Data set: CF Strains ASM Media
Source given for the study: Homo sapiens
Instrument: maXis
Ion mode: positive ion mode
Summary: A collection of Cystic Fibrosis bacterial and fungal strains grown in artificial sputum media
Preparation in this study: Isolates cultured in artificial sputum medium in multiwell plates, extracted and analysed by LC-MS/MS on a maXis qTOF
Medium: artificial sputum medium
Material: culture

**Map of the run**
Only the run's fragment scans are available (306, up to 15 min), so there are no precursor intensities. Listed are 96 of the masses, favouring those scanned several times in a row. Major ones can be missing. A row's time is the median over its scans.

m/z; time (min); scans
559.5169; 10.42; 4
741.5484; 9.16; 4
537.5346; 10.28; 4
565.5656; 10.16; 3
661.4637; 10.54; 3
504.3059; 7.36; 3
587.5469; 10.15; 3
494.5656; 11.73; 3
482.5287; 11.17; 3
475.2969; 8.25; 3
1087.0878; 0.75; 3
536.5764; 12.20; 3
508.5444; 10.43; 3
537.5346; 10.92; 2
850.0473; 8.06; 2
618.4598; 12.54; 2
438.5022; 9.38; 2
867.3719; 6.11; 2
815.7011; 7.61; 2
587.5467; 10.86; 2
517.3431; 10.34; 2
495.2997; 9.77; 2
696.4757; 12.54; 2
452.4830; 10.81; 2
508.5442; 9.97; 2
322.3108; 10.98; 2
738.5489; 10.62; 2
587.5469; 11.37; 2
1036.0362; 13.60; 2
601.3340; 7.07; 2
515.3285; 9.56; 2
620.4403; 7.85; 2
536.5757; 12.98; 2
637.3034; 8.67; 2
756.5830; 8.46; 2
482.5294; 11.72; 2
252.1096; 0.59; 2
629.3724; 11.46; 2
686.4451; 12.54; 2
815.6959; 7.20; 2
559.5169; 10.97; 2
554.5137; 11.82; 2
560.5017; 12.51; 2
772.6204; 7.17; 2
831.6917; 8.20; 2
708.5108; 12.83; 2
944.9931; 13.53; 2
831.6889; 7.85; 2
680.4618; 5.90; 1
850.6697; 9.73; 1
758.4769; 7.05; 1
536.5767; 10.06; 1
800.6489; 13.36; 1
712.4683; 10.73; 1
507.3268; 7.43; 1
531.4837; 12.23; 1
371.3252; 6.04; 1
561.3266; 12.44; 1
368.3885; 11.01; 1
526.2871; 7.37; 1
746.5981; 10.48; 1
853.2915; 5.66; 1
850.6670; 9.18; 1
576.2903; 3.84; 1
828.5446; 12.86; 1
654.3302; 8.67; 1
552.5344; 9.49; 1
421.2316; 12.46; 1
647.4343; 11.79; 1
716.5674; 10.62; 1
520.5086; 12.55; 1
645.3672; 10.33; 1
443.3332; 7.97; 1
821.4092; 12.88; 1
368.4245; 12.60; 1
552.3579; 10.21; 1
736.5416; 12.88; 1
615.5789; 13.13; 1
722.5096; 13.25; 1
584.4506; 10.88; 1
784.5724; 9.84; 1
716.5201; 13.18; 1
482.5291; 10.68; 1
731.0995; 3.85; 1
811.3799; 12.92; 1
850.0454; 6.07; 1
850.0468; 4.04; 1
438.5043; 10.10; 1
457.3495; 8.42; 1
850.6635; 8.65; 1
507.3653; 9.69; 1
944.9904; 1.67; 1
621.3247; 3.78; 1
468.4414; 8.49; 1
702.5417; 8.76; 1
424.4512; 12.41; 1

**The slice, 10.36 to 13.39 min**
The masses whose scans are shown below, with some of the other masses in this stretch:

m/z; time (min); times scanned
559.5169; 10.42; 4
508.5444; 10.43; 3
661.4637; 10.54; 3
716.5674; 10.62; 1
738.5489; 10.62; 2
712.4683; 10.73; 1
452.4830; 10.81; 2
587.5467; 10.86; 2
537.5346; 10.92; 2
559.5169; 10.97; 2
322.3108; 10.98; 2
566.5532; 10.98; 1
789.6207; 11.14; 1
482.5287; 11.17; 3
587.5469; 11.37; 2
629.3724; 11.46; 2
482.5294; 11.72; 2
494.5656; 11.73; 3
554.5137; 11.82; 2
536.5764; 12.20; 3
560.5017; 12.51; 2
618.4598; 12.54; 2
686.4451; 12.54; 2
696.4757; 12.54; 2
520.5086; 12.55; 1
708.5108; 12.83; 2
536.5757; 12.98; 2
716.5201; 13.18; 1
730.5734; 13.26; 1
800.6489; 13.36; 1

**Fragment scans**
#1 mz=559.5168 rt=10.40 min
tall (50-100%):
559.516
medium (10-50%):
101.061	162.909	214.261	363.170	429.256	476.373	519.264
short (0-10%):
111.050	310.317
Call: Tentative composition C34H68N2NaO2+. Another ion of the same compound would help confirm this.

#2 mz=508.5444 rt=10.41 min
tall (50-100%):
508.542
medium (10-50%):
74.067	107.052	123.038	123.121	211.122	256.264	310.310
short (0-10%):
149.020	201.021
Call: Tentative composition C34H70NO+. A better scan would help confirm this.

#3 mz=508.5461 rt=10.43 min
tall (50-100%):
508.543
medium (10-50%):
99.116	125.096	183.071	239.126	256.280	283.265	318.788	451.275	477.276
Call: Tentative composition C34H70NO+. A better scan would help confirm this.

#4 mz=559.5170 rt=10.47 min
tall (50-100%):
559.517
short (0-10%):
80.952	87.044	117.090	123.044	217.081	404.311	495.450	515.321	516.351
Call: Composition C34H68N2NaO2+; not identified further. Another ion of the same compound would help confirm this.

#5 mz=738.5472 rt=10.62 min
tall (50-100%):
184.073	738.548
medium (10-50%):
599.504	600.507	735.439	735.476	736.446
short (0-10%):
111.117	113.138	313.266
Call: [M+H]+ of PC O-34:5, C42H76NO7P (rule-based lipid annotation). Only the total of carbons and double bonds is known.
Fragment ions: 111.117 C8H15+; 184.073 C5H15NO4P+; 599.504 C39H67O4+; 600.507 C35H71NO4P+; 738.548 C42H77NO7P+ (precursor)

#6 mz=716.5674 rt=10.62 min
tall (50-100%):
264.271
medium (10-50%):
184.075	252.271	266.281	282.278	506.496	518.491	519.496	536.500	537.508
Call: C40H78NO9+; most likely C40H77NO9 as [M+H]+. No structure assigned. Likely class: Sphingolipids.
Fragment ions: 184.075 C12H10NO+; 252.271 C17H34N+; 264.271 C18H34N+; 282.278 C18H36NO+; 506.496 C33H64NO2+; 518.491 C34H64NO2+; 519.496 C38H63+; 536.500 C34H66NO3+

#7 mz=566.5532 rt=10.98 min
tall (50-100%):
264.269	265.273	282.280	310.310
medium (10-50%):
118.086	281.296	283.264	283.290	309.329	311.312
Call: Fragments are those of a ceramide. Mass fits Cer 18:1;O2/18:0, C36H71NO3, as [M+H]+. Double-bond positions are not determined.
Fragment ions: 118.086 C5H12NO2+; 264.269 C18H34N+; 282.280 C18H36NO+; 283.264 C18H35O2+; 310.310 C20H40NO+

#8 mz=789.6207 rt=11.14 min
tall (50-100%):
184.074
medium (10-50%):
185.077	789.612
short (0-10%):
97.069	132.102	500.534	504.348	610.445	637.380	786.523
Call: A weak lead: PC 36:1, C44H86NO8P, [M+H]+. What was isolated is the M+1 isotope of that ion.

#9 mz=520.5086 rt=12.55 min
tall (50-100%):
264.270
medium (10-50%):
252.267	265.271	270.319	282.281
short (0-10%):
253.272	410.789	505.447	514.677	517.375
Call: Level 3: Cer 18:1;O2/16:0 | C34H67NO3 | [M+H-H2O]+. Double-bond positions are not determined.
Fragment ions: 252.267 C17H34N+; 264.270 C18H34N+; 282.281 C18H36NO+

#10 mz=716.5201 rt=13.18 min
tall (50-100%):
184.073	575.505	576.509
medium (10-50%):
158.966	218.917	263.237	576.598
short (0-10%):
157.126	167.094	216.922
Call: Composition C39H75NO8P+; not identified further. Likely class: Glycerophospholipids.
Fragment ions: 184.073 C5H15NO4P+; 263.237 C18H31O+; 575.505 C37H67O4+; 576.509 C33H71NO4P+

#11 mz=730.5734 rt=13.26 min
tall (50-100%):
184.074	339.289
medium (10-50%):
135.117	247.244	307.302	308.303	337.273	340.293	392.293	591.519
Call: Composition C41H81NO7P+; not identified further. Likely class: Glycerophospholipids.
Fragment ions: 135.117 C10H15+; 247.244 C18H31+; 337.273 C21H37O3+; 339.289 C21H39O3+

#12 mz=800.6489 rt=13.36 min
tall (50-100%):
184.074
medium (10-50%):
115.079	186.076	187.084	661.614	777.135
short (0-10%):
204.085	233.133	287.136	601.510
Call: Tentative composition C46H91NO7P+. Another ion of the same compound would help confirm this.
Fragment ions: 184.074 C5H15NO4P+; 233.133 C18H17+; 661.614 C43H81O4+

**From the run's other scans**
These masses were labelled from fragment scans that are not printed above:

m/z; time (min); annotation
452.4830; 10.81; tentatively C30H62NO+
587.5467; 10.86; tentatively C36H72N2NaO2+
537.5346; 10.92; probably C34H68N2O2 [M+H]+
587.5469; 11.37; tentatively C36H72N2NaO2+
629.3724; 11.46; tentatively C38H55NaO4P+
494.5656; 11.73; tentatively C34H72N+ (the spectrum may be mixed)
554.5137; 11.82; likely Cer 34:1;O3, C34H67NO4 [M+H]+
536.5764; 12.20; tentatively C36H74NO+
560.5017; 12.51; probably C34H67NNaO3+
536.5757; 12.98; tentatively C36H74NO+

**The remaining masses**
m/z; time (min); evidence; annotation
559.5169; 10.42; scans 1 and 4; tentatively C34H68N2NaO2+
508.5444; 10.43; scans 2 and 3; tentatively C34H70NO+
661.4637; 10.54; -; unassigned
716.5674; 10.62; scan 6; probably C40H77NO9 [M+H]+
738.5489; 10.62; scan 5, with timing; PC O-34:5, C42H76NO7P [M+H]+, though it may just be [M+Na]+ of the molecule that gives 716.5674 (C40H77NO9)
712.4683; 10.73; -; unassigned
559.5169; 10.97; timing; probably [M+Na]+ of the molecule that gives 537.5346 (C34H68N2O2)
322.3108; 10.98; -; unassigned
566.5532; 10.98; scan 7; Cer 18:1;O2/18:0, C36H71NO3 [M+H]+
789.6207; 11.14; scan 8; perhaps an isotope peak of C44H87NO8P+
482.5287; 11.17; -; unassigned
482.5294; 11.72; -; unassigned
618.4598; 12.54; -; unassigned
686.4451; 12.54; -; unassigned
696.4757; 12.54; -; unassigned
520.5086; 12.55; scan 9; Cer 18:1;O2/16:0, C34H67NO3 [M+H-H2O]+
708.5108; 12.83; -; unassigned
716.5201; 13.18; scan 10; C39H75NO8P+
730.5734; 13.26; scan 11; C41H81NO7P+
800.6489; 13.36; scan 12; tentatively C46H91NO7P+

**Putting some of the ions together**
- At 10.92 min, 2 masses probably come from one molecule, C34H68N2O2: 537.5346 [M+H]+ and 559.5169 [M+Na]+.